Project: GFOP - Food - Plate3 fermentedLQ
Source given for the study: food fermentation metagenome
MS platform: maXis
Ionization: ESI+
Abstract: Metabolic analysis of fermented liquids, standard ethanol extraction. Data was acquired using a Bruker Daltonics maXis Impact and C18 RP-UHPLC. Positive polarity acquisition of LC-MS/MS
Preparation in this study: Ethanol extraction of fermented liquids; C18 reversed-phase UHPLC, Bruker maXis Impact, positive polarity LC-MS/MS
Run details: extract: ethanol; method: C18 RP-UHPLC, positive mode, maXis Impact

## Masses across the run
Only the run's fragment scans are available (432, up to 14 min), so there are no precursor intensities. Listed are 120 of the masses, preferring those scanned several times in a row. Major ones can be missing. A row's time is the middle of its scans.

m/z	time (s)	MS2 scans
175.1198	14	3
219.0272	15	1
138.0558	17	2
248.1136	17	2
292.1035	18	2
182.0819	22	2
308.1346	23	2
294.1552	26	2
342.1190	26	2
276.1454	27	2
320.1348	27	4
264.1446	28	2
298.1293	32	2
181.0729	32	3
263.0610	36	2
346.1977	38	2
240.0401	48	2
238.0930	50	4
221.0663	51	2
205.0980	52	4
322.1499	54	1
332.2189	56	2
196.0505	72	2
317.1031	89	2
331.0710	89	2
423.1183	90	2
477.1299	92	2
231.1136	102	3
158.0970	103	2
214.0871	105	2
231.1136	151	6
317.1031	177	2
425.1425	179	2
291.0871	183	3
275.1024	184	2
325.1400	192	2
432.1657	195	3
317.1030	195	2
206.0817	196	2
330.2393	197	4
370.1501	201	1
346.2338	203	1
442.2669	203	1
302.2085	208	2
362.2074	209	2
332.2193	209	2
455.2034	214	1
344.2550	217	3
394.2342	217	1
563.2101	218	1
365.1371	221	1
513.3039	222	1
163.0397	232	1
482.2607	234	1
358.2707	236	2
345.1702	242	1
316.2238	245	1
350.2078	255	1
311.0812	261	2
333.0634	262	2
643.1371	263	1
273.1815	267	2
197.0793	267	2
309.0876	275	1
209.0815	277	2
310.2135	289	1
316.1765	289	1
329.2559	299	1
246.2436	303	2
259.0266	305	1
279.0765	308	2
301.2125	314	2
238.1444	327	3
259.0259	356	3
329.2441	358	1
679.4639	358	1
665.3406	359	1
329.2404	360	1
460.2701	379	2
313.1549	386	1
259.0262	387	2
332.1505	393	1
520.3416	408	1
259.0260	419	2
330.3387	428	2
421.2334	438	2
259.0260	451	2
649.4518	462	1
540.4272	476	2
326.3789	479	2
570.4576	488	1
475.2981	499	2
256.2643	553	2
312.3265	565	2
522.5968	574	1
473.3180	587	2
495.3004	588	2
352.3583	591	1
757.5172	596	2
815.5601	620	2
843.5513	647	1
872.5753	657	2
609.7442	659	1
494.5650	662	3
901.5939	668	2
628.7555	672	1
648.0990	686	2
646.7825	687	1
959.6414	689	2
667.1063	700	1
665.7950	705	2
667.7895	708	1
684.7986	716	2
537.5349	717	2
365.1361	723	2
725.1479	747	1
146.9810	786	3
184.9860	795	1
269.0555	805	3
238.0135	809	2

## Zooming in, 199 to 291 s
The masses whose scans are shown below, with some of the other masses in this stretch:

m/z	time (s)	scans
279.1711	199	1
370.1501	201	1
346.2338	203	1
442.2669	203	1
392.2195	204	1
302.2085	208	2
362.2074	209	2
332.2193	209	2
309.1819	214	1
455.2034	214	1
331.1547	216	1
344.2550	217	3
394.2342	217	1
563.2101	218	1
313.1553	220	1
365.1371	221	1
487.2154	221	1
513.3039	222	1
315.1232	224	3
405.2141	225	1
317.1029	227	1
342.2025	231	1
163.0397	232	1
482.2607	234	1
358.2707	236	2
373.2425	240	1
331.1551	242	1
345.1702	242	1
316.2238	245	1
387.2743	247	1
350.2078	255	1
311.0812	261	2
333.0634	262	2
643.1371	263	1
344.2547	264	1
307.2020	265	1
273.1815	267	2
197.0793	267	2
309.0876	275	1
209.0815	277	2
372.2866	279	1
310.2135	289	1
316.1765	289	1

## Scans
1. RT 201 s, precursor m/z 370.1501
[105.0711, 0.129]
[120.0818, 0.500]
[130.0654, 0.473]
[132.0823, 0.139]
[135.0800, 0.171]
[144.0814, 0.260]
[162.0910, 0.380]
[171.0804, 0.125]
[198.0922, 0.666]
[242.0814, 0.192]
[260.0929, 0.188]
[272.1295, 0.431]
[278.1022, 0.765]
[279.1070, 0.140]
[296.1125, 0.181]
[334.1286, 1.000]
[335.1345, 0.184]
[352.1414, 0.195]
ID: Mass differences fit H2O to 352.1414, 2 H2O to 334.1286. Ion C17H24NO8+, likely [M+H]+ of C17H23NO8; structure open.
Candidates for C17H23NO8 [M+H]+, with the chance of each: 0.18 CCOC(=O)C(Cc1ccccc1)NC(=O)C1OC(O)C(O)C(O)C1O (in silico); 0.82 not listed

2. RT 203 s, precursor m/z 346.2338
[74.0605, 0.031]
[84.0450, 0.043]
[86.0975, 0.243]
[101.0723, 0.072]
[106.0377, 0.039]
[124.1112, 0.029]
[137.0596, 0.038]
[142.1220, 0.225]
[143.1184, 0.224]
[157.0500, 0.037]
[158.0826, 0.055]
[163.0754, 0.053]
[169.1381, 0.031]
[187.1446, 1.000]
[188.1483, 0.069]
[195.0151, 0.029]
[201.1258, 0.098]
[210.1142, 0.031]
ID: Ion C16H32N3O5+, likely [M+H]+ of C16H31N3O5; structure open.
Candidates for C16H31N3O5 [M+H]+, with the chance of each: 0.10 Thr-Ile-Leu, CCC(C)C(NC(=O)C(N)C(C)O)C(=O)NC(CC(C)C)C(=O)O; 0.08 Thr-Ile-Ile, CCC(C)C(NC(=O)C(NC(=O)C(N)C(C)O)C(C)CC)C(=O)O; 0.05 Thr-Leu-Ile, CCC(C)C(NC(=O)C(CC(C)C)NC(=O)C(N)C(C)O)C(=O)O; 0.04 Thr-Leu-Leu, CC(C)CC(NC(=O)C(CC(C)C)NC(=O)C(N)C(C)O)C(=O)O; 0.73 not listed

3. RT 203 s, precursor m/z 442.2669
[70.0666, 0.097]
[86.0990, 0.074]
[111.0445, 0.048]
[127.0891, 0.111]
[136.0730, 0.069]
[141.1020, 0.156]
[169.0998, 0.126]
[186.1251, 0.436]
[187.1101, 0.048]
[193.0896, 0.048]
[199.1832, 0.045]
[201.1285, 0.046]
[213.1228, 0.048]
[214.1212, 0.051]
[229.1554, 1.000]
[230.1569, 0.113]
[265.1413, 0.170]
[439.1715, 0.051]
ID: Ion C20H36N5O6+, likely [M+H]+ of C20H35N5O6; structure open.
Candidates for C20H35N5O6 [M+H]+, with the chance of each: 0.12 CCC(C)C(NC(=O)C1CCCN1C(=O)C(NC(=O)C(N)CC(N)=O)C(C)C)C(=O)O (in silico); 0.06 CC(C)CC(NC(=O)C1CCCN1C(=O)C(NC(=O)C(N)CC(N)=O)C(C)C)C(=O)O (in silico); 0.82 not listed

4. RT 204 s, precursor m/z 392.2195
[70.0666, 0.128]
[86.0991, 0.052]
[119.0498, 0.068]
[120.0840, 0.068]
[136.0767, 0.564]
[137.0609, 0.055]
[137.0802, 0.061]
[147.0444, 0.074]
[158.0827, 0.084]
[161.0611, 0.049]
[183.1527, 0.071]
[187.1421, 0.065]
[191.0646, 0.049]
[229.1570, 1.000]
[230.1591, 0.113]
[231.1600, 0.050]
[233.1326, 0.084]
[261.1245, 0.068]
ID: Tentatively Tyr-Pro-Ile, CCC(C)C(NC(=O)C1CCCN1C(=O)C(N)Cc1ccc(O)cc1)C(=O)O or a related isomer (C20H29N3O5, [M+H]+).
Candidates for C20H29N3O5 [M+H]+, with the chance of each: 0.11 Tyr-Pro-Ile, CCC(C)C(NC(=O)C1CCCN1C(=O)C(N)Cc1ccc(O)cc1)C(=O)O; 0.89 not listed

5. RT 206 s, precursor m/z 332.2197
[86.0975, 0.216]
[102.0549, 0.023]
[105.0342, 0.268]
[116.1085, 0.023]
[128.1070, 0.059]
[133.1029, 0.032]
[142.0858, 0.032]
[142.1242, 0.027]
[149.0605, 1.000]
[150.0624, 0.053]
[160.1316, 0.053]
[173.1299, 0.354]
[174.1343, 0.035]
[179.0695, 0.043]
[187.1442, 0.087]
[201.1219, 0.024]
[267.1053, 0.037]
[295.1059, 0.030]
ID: Ion C15H30N3O5+, likely [M+H]+ of C15H29N3O5; structure open. This scan alone may not settle the call.
Candidates for C15H29N3O5 [M+H]+, with the chance of each: 0.14 Ser-Leu-Leu, CC(C)CC(NC(=O)C(CC(C)C)NC(=O)C(N)CO)C(=O)O; 0.04 Ser-Ile-Leu, CCC(C)C(NC(=O)C(N)CO)C(=O)NC(CC(C)C)C(=O)O; 0.04 Ser-Leu-Ile, CCC(C)C(NC(=O)C(CC(C)C)NC(=O)C(N)CO)C(=O)O; 0.03 Ser-Ile-Ile, CCC(C)C(NC(=O)C(NC(=O)C(N)CO)C(C)CC)C(=O)O; 0.75 not listed

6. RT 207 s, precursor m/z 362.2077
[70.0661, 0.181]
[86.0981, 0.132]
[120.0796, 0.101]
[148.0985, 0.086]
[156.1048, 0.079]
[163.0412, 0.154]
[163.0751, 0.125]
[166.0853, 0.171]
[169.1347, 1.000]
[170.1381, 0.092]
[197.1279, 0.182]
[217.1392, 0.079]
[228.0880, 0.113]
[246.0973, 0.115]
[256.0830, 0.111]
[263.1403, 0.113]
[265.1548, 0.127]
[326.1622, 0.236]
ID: By mass alone: 169.1347 C9H17N2O+, 148.0985 C6H14NO3+, 70.0661 C4H8N+. Often a marker: 70.0661 (proline immonium); isomers are possible.

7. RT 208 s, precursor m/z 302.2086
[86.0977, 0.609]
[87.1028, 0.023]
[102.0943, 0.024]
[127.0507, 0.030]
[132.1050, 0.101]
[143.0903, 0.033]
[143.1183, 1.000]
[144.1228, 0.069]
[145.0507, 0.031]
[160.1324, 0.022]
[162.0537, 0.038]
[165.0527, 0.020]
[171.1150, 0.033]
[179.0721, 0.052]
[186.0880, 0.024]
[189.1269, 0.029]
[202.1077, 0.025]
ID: Ion C14H28N3O4+, likely [M+H]+ of C14H27N3O4; structure open.
Candidates for C14H27N3O4 [M+H]+, with the chance of each: 0.17 Gly-Ile-Ile, CCC(C)C(NC(=O)C(NC(=O)CN)C(C)CC)C(=O)O; 0.05 Gly-Leu-Ile, CCC(C)C(NC(=O)C(CC(C)C)NC(=O)CN)C(=O)O; 0.04 Gly-Ile-Leu, CCC(C)C(NC(=O)CN)C(=O)NC(CC(C)C)C(=O)O; 0.74 not listed

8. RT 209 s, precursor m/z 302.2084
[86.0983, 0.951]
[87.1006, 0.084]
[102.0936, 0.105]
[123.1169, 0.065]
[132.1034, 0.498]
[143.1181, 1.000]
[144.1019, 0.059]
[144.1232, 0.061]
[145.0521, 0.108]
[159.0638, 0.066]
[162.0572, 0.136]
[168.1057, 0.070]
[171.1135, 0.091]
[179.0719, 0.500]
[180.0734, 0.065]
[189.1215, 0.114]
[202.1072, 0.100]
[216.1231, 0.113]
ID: Composition C14H28N3O4+; not identified further. This scan alone may not settle the call.

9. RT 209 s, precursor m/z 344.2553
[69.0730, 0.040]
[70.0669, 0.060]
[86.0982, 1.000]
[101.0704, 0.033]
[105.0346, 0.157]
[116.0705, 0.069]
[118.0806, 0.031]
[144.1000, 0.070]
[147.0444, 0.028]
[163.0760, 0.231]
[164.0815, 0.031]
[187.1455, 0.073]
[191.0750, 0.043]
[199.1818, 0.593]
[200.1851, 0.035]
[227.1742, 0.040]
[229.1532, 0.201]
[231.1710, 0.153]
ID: Composition C17H34N3O4+; not identified further. This scan alone may not settle the call.

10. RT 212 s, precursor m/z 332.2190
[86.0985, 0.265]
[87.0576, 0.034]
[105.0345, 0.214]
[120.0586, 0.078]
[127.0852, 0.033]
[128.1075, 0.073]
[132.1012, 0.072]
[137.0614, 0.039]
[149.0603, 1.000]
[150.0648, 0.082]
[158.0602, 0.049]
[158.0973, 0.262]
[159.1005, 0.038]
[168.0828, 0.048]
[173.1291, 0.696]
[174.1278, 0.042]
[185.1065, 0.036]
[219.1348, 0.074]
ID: Ion C15H30N3O5+, likely [M+H]+ of C15H29N3O5; structure open.
Candidates for C15H29N3O5 [M+H]+, with the chance of each: 0.15 Ser-Leu-Leu, CC(C)CC(NC(=O)C(CC(C)C)NC(=O)C(N)CO)C(=O)O; 0.05 Ser-Ile-Leu, CCC(C)C(NC(=O)C(N)CO)C(=O)NC(CC(C)C)C(=O)O; 0.04 Ser-Leu-Ile, CCC(C)C(NC(=O)C(CC(C)C)NC(=O)C(N)CO)C(=O)O; 0.04 Ser-Ile-Ile, CCC(C)C(NC(=O)C(NC(=O)C(N)CO)C(C)CC)C(=O)O; 0.72 not listed

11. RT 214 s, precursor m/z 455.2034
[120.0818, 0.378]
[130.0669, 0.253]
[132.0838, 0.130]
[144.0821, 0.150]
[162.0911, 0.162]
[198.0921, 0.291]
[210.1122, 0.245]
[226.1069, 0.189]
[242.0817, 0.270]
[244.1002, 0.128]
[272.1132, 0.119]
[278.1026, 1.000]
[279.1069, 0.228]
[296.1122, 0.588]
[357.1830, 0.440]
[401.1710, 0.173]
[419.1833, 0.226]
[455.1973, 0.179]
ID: Ion C21H31N2O9+, likely [M+H]+ of C21H30N2O9; structure open.

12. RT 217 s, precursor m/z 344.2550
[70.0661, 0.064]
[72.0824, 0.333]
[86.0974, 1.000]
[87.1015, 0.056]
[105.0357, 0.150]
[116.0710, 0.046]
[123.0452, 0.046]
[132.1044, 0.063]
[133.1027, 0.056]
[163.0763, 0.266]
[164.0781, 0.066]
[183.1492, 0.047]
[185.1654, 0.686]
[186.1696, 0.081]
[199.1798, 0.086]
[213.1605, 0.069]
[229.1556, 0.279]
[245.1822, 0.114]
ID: Ion C17H34N3O4+, likely [M+H]+ of C17H33N3O4; structure open.
Candidates for C17H33N3O4 [M+H]+, with the chance of each: 0.06 Val-Ile-Ile, CCC(C)C(NC(=O)C(NC(=O)C(N)C(C)C)C(C)CC)C(=O)O; 0.04 Val-Ile-Leu, CCC(C)C(NC(=O)C(N)C(C)C)C(=O)NC(CC(C)C)C(=O)O; 0.03 Val-Leu-Ile, CCC(C)C(NC(=O)C(CC(C)C)NC(=O)C(N)C(C)C)C(=O)O; 0.87 not listed

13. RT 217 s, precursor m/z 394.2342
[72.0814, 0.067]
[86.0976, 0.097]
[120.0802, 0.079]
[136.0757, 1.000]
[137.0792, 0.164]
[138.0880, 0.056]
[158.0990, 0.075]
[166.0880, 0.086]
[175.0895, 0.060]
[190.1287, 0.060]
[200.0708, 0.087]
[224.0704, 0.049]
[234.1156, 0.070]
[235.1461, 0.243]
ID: Ion C20H32N3O5+, likely [M+H]+ of C20H31N3O5; structure open.
Candidates for C20H31N3O5 [M+H]+, with the chance of each: 0.08 Tyr-Val-Ile, CCC(C)C(NC(=O)C(NC(=O)C(N)Cc1ccc(O)cc1)C(C)C)C(=O)O; 0.07 Tyr-Val-Leu, CC(C)CC(NC(=O)C(NC(=O)C(N)Cc1ccc(O)cc1)C(C)C)C(=O)O; 0.85 not listed

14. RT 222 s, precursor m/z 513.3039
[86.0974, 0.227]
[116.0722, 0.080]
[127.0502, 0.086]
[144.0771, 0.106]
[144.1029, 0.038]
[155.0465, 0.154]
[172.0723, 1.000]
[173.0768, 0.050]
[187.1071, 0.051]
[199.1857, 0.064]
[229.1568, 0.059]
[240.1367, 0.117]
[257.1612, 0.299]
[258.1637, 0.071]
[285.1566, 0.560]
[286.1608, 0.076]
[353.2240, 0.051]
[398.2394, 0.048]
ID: Ion C23H41N6O7+, likely [M+H]+ of C23H40N6O7; structure open.

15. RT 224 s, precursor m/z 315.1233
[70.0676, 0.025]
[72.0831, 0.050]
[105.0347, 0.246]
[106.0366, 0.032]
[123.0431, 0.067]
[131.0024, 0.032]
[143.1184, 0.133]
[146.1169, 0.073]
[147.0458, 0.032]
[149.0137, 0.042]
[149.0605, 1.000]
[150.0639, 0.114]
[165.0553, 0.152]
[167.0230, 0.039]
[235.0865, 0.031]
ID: Likely Diethylene glycol dibenzoate, O=C(OCCOCCOC(=O)c1ccccc1)c1ccccc1 (C18H18O5, [M+H]+). This scan alone may not settle the call.
Candidates for C18H18O5 [M+H]+, with the chance of each: 0.77 Diethylene glycol dibenzoate, O=C(OCCOCCOC(=O)c1ccccc1)c1ccccc1; 0.23 not listed

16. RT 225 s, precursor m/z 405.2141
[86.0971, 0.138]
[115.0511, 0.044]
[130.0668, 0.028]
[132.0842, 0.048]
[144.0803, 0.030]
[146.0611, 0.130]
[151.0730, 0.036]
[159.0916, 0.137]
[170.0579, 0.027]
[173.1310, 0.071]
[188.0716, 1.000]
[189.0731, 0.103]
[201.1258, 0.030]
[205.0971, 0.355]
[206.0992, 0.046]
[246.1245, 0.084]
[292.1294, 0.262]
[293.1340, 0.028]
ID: Tentatively CCC(C)C(N)C(=O)NC(CO)C(=O)NC(Cc1c[nH]c2ccccc12)C(=O)O or a related isomer (C20H28N4O5, [M+H]+). Class: Polypeptides.
Candidates for C20H28N4O5 [M+H]+, with the chance of each: 0.07 CCC(C)C(N)C(=O)NC(CO)C(=O)NC(Cc1c[nH]c2ccccc12)C(=O)O; 0.05 CC(C)CC(N)C(=O)NC(CO)C(=O)NC(Cc1c[nH]c2ccccc12)C(=O)O; 0.88 not listed

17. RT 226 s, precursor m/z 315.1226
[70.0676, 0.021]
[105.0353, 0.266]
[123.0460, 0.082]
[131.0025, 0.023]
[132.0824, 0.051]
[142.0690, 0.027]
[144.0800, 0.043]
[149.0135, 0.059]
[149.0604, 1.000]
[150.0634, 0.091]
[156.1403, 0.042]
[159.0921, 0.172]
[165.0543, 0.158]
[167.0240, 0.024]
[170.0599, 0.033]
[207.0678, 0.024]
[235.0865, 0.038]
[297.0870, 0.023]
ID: Likely Diethylene glycol dibenzoate, O=C(OCCOCCOC(=O)c1ccccc1)c1ccccc1 (C18H18O5, [M+H]+). This scan alone may not settle the call.
Candidates for C18H18O5 [M+H]+, with the chance of each: 0.77 Diethylene glycol dibenzoate, O=C(OCCOCCOC(=O)c1ccccc1)c1ccccc1; 0.23 not listed

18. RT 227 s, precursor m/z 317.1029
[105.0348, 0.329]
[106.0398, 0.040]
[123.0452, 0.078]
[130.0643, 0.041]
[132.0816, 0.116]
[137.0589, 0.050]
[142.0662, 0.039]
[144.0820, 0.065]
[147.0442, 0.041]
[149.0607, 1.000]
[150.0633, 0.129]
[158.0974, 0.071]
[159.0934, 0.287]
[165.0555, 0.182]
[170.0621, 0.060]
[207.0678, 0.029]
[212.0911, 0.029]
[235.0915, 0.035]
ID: Best ion formula, uncertain: C17H17O6+. The call may need more than this one scan.

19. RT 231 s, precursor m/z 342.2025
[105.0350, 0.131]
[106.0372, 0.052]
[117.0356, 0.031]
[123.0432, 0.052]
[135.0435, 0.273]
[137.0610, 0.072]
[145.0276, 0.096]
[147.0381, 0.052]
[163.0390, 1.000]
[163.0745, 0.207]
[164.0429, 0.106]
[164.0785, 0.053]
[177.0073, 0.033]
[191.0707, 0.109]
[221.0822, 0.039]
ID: Best ion formula, uncertain: C16H28N3O5+. This scan alone may not settle the call.

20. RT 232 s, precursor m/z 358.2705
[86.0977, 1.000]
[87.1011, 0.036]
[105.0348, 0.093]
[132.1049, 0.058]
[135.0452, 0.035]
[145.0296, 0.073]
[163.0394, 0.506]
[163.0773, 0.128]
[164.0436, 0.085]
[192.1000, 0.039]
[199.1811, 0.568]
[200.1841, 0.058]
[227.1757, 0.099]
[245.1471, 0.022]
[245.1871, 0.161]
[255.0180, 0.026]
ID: Ion C18H36N3O4+, likely [M+H]+ of C18H35N3O4; structure open.
Candidates for C18H35N3O4 [M+H]+, with the chance of each: 0.15 Leu-leu-leu, CC(C)CC(N)C(=O)NC(CC(C)C)C(=O)NC(CC(C)C)C(=O)O; 0.04 Ile-Ile-Ile, CCC(C)C(N)C(=O)NC(C(=O)NC(C(=O)O)C(C)CC)C(C)CC; 0.81 not listed

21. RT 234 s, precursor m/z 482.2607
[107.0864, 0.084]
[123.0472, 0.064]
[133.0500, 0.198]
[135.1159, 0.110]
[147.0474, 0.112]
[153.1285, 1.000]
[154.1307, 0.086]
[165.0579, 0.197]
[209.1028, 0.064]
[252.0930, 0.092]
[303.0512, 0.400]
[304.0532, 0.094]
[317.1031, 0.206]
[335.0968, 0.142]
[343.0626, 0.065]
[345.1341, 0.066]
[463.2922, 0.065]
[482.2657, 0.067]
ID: Ion C21H40NO11+, likely [M+NH4]+ of C21H36O11; structure open.

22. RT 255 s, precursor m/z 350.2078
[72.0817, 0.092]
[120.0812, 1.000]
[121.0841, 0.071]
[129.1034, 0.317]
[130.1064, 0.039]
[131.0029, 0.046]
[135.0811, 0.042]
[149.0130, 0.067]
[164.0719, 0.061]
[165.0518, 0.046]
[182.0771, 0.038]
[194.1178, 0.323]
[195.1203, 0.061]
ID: Ion C18H28N3O4+, likely [M+H]+ of C18H27N3O4; structure open.
Candidates for C18H27N3O4 [M+H]+, with the chance of each: 0.20 CCOC(=O)C(Cc1ccccc1)NC(=O)C(NC(=O)CN)C(C)C (in silico); 0.80 not listed

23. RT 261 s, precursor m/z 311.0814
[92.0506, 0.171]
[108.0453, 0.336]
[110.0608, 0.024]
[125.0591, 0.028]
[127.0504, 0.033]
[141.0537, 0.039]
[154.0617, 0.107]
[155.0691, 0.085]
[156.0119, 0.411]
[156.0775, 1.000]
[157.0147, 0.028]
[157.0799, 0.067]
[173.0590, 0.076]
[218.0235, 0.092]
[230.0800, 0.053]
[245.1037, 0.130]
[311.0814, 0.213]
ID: Likely Sulfadimethoxine, COc1cc(NS(=O)(=O)c2ccc(N)cc2)nc(OC)n1 (C12H14N4O4S, [M+H]+).
Candidates for C12H14N4O4S [M+H]+, with the chance of each: 0.79 Sulfadimethoxine, COc1cc(NS(=O)(=O)c2ccc(N)cc2)nc(OC)n1; 0.09 sulphamoprine, COc1cc(OC)nc(NS(=O)(=O)c2ccc(N)cc2)n1; 0.05 Sulfadoxine, COc1ncnc(NS(=O)(=O)c2ccc(N)cc2)c1OC; 0.07 not listed

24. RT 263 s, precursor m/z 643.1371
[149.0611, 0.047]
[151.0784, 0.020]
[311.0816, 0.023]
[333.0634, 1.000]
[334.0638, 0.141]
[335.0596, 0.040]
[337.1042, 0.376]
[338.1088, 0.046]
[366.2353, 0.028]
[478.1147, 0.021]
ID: Elutes with scan 23, and together they fit one molecule, C12H14N4O4S, as [M+H]+ there and [2M+Na]+ here. The ion is then C24H28N8NaO8S2+.

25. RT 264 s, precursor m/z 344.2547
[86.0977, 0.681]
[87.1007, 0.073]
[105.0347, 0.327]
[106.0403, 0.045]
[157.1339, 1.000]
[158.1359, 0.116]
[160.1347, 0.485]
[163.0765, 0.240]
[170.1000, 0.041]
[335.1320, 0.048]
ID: Ion C17H34N3O4+, likely [M+H]+ of C17H33N3O4; structure open.

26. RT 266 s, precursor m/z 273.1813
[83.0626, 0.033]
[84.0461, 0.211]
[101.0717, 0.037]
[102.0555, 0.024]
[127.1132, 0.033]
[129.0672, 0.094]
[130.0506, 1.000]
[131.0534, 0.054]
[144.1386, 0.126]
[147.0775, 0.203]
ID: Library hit: C(=O)(CCCCCCC)NC(CCC(N)=O)C(=O)O; C13H24N2O4; [M+H]+. A positional isomer or stereoisomer could give the same spectrum.

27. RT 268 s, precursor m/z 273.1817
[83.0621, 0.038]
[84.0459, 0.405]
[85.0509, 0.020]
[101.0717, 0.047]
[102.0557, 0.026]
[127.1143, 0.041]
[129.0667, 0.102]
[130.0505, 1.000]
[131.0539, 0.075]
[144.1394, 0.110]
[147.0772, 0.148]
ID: [M+H]+ of C13H24N2O4; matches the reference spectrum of CCCCCCCC(=O)NC(CCC(N)=O)C(=O)O. Stereochemistry is not determined.

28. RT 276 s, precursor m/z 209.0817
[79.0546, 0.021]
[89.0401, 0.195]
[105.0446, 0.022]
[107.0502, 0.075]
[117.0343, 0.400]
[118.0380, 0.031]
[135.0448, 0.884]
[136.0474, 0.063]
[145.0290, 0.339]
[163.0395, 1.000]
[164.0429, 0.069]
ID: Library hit: Ethyl caffeate; C11H12O4; [M+H]+; c1cc(C=CC(=O)OCC)cc(O)c1O.

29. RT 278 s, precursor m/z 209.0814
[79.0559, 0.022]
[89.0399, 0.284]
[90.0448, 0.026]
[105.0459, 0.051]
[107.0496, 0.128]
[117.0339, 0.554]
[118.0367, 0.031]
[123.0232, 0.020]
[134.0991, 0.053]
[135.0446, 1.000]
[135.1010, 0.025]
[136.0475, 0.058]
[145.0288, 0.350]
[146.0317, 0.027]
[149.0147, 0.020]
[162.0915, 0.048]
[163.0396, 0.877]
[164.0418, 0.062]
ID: Tentative: Ethyl caffeate (C11H12O4, [M+H]+), CCOC(=O)C=Cc1ccc(O)c(O)c1, or a close isomer.

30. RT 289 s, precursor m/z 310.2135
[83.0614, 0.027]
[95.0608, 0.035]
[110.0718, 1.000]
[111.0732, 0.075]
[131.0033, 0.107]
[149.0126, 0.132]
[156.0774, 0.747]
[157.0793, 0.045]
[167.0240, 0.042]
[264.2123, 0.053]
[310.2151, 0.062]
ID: Tentatively C10:0 N-Acyl Histidine, CCCCCCCCCC(=O)NC(Cc1cnc[nH]1)C(=O)O (C16H27N3O3, [M+H]+). Class: Carboxylic acids and derivatives.
Candidates for C16H27N3O3 [M+H]+, with the chance of each: 0.60 C10:0 N-Acyl Histidine, CCCCCCCCCC(=O)NC(Cc1cnc[nH]1)C(=O)O; 0.40 not listed

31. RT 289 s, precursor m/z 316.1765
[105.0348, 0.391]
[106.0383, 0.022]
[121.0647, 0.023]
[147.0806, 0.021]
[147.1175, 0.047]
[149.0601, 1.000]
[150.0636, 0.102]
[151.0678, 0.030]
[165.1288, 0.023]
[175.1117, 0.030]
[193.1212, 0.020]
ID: Likely 2-[2-[2-(2-hydroxyethoxy)ethoxy]ethoxy]ethyl benzoate, O=C(OCCOCCOCCOCCO)c1ccccc1 (C15H22O6, [M+NH4]+).
Candidates for C15H22O6 [M+NH4]+, with the chance of each: 0.75 2-[2-[2-(2-hydroxyethoxy)ethoxy]ethoxy]ethyl benzoate, O=C(OCCOCCOCCOCCO)c1ccccc1; 0.25 not listed

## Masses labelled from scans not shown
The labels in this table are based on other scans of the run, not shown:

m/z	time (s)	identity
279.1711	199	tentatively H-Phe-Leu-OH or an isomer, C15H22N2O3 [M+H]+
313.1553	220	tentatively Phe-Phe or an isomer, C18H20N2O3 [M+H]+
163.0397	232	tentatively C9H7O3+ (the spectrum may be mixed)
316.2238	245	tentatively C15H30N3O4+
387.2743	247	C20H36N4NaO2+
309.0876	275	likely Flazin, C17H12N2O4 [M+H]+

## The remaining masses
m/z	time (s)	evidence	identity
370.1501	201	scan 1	probably C17H23NO8 [M+H]+
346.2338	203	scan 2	probably C16H31N3O5 [M+H]+
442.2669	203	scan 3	probably C20H35N5O6 [M+H]+
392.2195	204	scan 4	tentatively Tyr-Pro-Ile or an isomer, C20H29N3O5 [M+H]+
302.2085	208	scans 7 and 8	probably C14H27N3O4 [M+H]+
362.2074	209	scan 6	unknown
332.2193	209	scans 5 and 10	probably C15H29N3O5 [M+H]+
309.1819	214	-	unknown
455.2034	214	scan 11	probably C21H30N2O9 [M+H]+
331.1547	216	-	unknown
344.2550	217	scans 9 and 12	probably C17H33N3O4 [M+H]+
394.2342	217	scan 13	probably C20H31N3O5 [M+H]+
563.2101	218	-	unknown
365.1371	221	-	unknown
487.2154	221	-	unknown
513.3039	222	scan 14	probably C23H40N6O7 [M+H]+
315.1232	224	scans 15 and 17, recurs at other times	likely Diethylene glycol dibenzoate, C18H18O5 [M+H]+, usually a lab contaminant (perhaps background, or a peak's tail)
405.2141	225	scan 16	tentatively CCC(C)C(N)C(=O)NC(CO)C(=O)NC(Cc1c[nH]c2ccccc12)C(=O)O or an isomer, C20H28N4O5 [M+H]+
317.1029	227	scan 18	tentatively C17H17O6+
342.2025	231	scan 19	tentatively C16H28N3O5+
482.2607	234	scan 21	probably C21H36O11 [M+NH4]+
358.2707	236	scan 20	probably C18H35N3O4 [M+H]+
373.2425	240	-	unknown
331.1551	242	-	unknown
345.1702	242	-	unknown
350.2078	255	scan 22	probably C18H27N3O4 [M+H]+
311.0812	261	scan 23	likely Sulfadimethoxine, C12H14N4O4S [M+H]+, often an added standard
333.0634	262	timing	probably [M+Na]+ of the molecule that gives 311.0812 (likely Sulfadimethoxine), often an added standard
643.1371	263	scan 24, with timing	probably [2M+Na]+ of the molecule that gives 311.0812 (likely Sulfadimethoxine), often an added standard
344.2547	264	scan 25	probably C17H33N3O4 [M+H]+
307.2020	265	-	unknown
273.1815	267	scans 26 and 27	putatively CCCCCCCC(=O)NC(CCC(N)=O)C(=O)O, C13H24N2O4 [M+H]+
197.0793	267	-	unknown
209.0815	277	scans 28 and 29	putatively Ethyl caffeate, C11H12O4 [M+H]+
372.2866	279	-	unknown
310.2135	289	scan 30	tentatively C10:0 N-Acyl Histidine, C16H27N3O3 [M+H]+
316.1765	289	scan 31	likely 2-[2-[2-(2-hydroxyethoxy)ethoxy]ethoxy]ethyl benzoate, C15H22O6 [M+NH4]+, usually a lab contaminant

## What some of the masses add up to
- At 261 s, 3 masses probably come from one molecule, likely Sulfadimethoxine (C12H14N4O4S), often an added standard: 311.0812 [M+H]+, 333.0634 [M+Na]+ and 643.1371 [2M+Na]+.